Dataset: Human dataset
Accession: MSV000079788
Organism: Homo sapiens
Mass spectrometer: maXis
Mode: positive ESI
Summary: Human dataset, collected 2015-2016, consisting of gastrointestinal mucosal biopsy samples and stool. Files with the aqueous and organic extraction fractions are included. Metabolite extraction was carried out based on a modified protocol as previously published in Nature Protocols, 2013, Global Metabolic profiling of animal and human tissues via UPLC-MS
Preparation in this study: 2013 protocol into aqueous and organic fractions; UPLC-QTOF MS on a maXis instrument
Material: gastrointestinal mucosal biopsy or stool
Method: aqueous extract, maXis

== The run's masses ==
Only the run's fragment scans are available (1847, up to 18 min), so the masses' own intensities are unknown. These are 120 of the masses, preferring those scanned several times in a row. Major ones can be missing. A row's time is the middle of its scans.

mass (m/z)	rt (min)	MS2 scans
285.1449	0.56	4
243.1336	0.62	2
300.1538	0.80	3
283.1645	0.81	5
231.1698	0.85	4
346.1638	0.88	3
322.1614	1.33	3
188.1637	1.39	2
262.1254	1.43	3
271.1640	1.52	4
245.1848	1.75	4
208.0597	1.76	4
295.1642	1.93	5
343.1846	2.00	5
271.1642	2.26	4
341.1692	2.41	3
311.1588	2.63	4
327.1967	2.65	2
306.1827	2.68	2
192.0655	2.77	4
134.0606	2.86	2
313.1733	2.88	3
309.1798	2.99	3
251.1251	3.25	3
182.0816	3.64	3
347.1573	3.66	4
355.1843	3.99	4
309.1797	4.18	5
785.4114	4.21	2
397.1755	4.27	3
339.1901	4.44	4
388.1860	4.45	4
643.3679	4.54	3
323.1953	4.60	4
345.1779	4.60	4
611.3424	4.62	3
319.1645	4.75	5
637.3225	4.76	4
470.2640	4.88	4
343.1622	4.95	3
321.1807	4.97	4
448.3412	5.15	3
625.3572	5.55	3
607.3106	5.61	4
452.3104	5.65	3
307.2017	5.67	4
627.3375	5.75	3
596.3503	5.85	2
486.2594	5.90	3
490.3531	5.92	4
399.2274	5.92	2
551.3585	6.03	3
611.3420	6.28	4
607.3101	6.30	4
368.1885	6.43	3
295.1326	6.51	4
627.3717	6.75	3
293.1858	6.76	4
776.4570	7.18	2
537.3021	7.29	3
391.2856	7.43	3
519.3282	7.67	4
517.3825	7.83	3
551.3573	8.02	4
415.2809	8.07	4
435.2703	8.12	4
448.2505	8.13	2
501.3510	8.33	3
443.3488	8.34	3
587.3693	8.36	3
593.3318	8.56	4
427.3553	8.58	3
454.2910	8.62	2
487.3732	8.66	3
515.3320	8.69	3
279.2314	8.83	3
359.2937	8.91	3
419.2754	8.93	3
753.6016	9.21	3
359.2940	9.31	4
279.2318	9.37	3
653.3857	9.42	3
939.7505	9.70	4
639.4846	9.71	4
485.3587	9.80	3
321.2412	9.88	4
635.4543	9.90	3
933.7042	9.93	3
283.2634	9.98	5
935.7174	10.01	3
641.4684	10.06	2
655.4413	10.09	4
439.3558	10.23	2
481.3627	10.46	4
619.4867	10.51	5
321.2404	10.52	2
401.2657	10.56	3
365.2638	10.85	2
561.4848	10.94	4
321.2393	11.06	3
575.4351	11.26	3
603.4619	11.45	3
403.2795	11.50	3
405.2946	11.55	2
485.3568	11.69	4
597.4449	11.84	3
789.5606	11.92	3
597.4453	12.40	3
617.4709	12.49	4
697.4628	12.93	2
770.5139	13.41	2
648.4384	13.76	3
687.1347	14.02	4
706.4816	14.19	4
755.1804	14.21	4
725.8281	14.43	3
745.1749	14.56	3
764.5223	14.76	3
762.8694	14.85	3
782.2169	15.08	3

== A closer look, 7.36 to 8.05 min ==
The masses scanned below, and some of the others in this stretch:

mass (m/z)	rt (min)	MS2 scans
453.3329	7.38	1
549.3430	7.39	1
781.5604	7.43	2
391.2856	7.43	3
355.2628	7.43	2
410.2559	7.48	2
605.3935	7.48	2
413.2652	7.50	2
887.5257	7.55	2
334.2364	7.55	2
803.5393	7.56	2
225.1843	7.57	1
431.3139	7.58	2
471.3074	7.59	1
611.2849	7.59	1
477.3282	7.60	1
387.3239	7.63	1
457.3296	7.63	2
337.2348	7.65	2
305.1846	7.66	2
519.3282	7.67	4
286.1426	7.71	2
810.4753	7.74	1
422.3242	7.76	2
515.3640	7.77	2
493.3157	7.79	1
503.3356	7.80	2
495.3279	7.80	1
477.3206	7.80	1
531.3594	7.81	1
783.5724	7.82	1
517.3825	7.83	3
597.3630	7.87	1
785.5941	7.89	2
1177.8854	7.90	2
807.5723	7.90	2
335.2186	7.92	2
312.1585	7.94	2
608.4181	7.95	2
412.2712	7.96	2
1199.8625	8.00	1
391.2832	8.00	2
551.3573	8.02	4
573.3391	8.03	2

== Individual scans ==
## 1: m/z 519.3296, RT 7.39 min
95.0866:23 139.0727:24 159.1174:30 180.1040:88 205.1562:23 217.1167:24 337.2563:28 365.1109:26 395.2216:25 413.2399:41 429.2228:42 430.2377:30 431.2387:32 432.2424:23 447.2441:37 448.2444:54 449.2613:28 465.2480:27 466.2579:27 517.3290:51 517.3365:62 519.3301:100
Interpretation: Small ions: 159.1174 C12H15+, 95.0866 C7H11+.

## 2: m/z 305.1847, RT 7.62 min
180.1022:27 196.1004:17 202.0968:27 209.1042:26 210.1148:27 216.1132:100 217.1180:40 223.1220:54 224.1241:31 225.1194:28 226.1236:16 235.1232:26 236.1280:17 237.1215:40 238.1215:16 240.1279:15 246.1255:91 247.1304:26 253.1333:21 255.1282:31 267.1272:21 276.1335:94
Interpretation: Neutral losses: C5H8 to 237.1215.

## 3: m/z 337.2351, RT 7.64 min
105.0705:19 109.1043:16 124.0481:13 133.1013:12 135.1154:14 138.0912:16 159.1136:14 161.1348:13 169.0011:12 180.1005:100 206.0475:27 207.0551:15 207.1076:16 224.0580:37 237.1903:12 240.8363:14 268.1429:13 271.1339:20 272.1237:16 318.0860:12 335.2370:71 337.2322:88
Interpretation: Small ions: 133.1013 C10H13+, 105.0705 C8H9+.

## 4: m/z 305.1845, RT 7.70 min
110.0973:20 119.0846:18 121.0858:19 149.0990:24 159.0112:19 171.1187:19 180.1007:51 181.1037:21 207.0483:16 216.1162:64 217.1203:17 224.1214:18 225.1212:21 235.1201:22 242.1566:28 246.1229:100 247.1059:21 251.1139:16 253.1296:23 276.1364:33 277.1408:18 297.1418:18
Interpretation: Small ions: 121.0858 C5H13O3+, 110.0973 C7H12N+.

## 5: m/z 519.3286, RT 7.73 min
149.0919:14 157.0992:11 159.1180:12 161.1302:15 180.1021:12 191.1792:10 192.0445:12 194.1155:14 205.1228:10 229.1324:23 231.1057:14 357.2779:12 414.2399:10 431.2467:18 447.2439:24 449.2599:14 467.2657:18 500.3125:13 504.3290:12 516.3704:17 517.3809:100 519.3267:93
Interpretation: Neutral losses: C6H10O5 to 357.2779. Small ions: 159.1180 C12H15+.

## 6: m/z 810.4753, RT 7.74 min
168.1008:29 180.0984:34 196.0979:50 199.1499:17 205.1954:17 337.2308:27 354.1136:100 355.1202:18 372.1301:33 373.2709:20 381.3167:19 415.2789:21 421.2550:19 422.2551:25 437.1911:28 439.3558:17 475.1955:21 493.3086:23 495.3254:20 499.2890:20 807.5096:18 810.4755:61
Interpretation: No annotation.

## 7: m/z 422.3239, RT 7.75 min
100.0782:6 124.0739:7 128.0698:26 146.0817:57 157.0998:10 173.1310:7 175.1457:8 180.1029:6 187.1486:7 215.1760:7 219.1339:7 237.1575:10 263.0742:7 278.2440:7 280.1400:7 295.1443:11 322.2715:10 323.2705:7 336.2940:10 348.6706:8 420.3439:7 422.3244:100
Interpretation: Best ion formula, uncertain: C25H44NO4+.

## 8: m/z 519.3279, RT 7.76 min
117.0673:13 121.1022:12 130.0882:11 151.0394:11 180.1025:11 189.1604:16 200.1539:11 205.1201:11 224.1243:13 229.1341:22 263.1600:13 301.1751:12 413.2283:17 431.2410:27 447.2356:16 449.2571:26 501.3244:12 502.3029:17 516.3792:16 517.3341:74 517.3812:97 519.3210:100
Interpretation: Neutral losses: NH3 to 502.3029. Small ions: 121.1022 C9H13+.

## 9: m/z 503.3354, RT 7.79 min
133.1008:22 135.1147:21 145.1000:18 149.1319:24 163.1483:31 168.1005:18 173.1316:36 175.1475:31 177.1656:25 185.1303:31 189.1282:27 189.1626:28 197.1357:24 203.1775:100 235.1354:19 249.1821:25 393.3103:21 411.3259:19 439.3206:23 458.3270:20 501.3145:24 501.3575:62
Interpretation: Ion formula C30H47O6+; adduct and structure open.

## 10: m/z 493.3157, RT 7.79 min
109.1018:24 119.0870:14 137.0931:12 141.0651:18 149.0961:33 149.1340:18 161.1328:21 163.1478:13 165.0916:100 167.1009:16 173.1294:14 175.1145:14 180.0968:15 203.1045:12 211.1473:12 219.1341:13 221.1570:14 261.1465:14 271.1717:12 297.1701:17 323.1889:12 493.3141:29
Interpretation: Small ions: 163.1478 C12H19+, 161.1328 C12H17+, 109.1018 C8H13+.

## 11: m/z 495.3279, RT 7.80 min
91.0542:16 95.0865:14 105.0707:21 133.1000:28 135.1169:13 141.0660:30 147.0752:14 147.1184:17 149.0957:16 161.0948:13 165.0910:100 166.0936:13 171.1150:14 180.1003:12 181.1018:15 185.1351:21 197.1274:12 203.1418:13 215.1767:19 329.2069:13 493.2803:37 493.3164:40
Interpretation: Small ions: 135.1169 C10H15+, 105.0707 C8H9+, 95.0865 C7H11+, 91.0542 C7H7+. Commonly read as 91.0542 (benzyl or tropylium), though other structures fit.

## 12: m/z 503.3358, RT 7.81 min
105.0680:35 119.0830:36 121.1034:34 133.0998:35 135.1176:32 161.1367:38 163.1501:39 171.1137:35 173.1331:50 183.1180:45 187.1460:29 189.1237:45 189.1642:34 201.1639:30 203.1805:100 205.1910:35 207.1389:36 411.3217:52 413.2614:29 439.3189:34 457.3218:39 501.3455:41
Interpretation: Ion formula C30H47O6+; adduct and structure open.

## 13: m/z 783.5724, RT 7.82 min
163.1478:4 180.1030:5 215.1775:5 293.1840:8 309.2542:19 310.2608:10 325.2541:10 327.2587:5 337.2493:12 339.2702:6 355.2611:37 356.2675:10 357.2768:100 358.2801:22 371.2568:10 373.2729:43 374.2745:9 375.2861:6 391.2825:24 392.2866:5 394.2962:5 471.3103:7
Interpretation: Best ion formula, uncertain: C48H79O8+. Estimated probability 0.59.
Candidates for C48H78O8 [M+H]+, with the chance of each: CC(CCC(=O)OC1CCC2(C)C(C1)CC(O)C1C2CC(O)C2(C)C(C(C)CCC(=O)O)CCC12)C1CCC2C3CCC4CC(O)CCC4(C)C3CC(O)C12C, p=0.29 | CC(CCC(=O)O)C1CCC2C3C(O)CC4CC(OC(=O)CCC(C)C5CCC6C7C(O)CC8CC(O)CCC8(C)C7CC(O)C56C)CCC4(C)C3CCC12C, p=0.14 | CC(CCC(=O)OC1CCC2(C)C(C1)CC(O)C1C2CC(O)C2(C)C(C(C)CCC(=O)O)CCC12)C1CCC2C3C(O)CC4CC(O)CCC4(C)C3CCC12C, p=0.04 | not listed, p=0.53
Peak formulas, by exact mass: 471.3103 = C29H43O5+ | 391.2825 = C24H39O4+ | 373.2729 = C24H37O3+ | 371.2568 = C24H35O3+ | 357.2768 = C24H37O2+ | 355.2611 = C24H35O2+ | 339.2702 = C24H35O+ | 325.2541 = C23H33O+ | 163.1478 = C12H19+

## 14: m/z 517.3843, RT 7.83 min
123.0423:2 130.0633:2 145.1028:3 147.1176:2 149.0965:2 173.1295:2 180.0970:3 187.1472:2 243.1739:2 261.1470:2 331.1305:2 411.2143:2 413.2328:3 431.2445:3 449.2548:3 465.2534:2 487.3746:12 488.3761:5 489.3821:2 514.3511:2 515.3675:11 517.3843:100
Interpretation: Neutral losses: CH2O to 487.3746. Small ions: 147.1176 C11H15+.

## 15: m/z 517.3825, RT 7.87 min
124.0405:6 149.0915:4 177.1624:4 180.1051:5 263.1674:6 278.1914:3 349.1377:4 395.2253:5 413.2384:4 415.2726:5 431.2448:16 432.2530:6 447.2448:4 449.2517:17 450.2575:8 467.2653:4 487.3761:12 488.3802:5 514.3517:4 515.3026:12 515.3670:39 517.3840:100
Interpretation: Neutral losses: CH2O to 487.3761. Small ions: 149.0915 C5H13N2O3+, 124.0405 C6H6NO2+.

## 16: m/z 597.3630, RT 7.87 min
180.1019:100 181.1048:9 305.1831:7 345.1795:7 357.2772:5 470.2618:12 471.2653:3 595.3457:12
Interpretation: Tentatively Stercobilinogen, CCC1C(=O)NC(Cc2[nH]c(Cc3[nH]c(CC4NC(=O)C(C)C4CC)c(C)c3CCC(=O)O)c(CCC(=O)O)c2C)C1C or a related isomer (C33H48N4O6, [M+H]+). Estimated probability 0.52.
Candidates for C33H48N4O6 [M+H]+, with the chance of each: Stercobilinogen, CCC1C(=O)NC(Cc2[nH]c(Cc3[nH]c(CC4NC(=O)C(C)C4CC)c(C)c3CCC(=O)O)c(CCC(=O)O)c2C)C1C, p=0.42 | not listed, p=0.58
Peak formulas, by exact mass: 470.2618 = C26H36N3O5+ | 305.1831 = C12H25N4O5+ | 180.1019 = C10H14NO2+

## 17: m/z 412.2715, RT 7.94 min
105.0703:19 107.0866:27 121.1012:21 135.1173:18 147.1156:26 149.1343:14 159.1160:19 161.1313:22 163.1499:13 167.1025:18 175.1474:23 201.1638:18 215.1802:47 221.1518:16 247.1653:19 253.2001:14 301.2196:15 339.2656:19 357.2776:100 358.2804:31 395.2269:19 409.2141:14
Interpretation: Small ions: 135.1173 C10H15+, 121.1012 C9H13+, 107.0866 C8H11+, 105.0703 C8H9+.

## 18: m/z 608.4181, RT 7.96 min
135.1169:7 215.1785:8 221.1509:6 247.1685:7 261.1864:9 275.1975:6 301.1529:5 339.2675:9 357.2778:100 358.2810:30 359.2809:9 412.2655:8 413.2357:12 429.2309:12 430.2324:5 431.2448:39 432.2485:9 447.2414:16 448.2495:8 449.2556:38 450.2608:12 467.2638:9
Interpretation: Small ions: 135.1169 C10H15+.

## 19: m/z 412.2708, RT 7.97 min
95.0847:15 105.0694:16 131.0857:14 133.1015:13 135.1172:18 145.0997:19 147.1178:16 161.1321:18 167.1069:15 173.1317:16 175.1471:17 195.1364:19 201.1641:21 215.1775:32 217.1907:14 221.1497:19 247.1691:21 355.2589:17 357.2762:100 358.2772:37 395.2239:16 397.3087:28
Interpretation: Small ions: 161.1321 C12H17+, 147.1178 C11H15+, 135.1172 C10H15+, 133.1015 C10H13+, 131.0857 C10H11+.

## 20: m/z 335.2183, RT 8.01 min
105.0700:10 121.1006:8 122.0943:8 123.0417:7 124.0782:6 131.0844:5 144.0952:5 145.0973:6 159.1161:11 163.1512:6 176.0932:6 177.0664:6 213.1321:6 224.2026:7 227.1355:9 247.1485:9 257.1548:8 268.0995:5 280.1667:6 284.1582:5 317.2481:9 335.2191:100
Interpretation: Best ion formula, uncertain: C18H32NaO4+. The call may need more than this one scan.

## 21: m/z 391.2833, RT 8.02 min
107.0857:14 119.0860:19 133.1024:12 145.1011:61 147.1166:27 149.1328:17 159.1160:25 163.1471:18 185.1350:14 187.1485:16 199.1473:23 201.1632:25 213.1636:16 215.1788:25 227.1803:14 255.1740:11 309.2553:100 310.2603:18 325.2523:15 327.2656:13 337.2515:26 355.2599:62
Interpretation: Tentatively 12-Ketolithocholic acid, CC(CCC(=O)O)C1CCC2C3CCC4CC(O)CCC4(C)C3CC(=O)C12C (C24H38O4, [M+H]+). Estimated probability 0.54. Class: Steroids and steroid derivatives.
Candidates for C24H38O4 [M+H]+, with the chance of each: 12-Ketolithocholic acid, CC(CCC(=O)O)C1CCC2C3CCC4CC(O)CCC4(C)C3CC(=O)C12C, p=0.54 | CC(CC(O)C(=O)O)C1CCC2C3CCC4CCCCC4(C)C3CC(=O)C12C, p=0.05 | 7beta-Hydroxy-12-oxo-5beta-cholan-24-oic Acid, CC(CCC(=O)O)C1CCC2C3C(O)CC4CCCCC4(C)C3CC(=O)C12C, p=0.04 | not listed, p=0.37
Peak formulas, by exact mass: 337.2515 = C24H33O+ | 325.2523 = C23H33O+ | 227.1803 = C17H23+ | 215.1788 = C16H23+ | 213.1636 = C16H21+ | 201.1632 = C15H21+ | 199.1473 = C15H19+ | 187.1485 = C14H19+ | 163.1471 = C12H19+ | 159.1160 = C12H15+ | 149.1328 = C11H17+ | 147.1166 = C11H15+ | 145.1011 = C11H13+ | 133.1024 = C10H13+ | 119.0860 = C9H11+ | 107.0857 = C8H11+

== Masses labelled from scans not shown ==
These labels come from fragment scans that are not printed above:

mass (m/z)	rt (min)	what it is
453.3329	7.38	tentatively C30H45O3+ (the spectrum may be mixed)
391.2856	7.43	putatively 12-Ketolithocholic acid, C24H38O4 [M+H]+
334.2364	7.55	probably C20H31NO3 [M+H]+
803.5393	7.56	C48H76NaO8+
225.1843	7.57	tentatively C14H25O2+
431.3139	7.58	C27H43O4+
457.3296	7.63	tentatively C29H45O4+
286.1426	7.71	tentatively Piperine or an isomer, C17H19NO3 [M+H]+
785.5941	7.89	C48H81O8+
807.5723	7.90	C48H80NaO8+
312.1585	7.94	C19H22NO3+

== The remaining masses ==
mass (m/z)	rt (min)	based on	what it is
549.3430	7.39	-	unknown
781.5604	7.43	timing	probably [2M+H]+ of the molecule that gives 391.2856 (putatively 12-Ketolithocholic acid)
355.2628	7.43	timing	probably [M+H-2H2O]+ of the molecule that gives 391.2856 (putatively 12-Ketolithocholic acid)
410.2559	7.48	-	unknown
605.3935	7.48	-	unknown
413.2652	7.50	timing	probably [M+Na]+ of the molecule that gives 391.2856 (putatively 12-Ketolithocholic acid)
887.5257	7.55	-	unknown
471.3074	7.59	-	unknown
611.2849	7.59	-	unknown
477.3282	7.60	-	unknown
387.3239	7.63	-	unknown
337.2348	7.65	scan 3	unknown
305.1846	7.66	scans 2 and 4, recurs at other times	unknown (perhaps background, or a peak's tail)
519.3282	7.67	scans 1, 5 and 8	unknown
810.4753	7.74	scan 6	unknown
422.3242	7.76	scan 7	tentatively C25H44NO4+
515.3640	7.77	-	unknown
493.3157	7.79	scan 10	unknown
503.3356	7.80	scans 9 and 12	probably C30H47O6+
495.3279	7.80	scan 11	unknown
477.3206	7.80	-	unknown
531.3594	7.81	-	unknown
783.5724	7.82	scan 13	tentatively C48H79O8+
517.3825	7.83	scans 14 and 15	unknown
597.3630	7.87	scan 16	tentatively Stercobilinogen or an isomer, C33H48N4O6 [M+H]+
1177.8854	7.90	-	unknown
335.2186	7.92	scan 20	tentatively C18H32NaO4+
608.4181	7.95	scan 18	unknown
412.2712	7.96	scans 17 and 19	unknown
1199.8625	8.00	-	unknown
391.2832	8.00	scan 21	tentatively 12-Ketolithocholic acid, C24H38O4 [M+H]+
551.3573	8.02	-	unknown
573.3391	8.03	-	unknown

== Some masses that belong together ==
- At 7.43 min, 4 masses probably come from one molecule, putatively 12-Ketolithocholic acid (C24H38O4): 391.2856 [M+H]+, 413.2652 [M+Na]+, 355.2628 [M+H-2H2O]+ and 781.5604 [2M+H]+.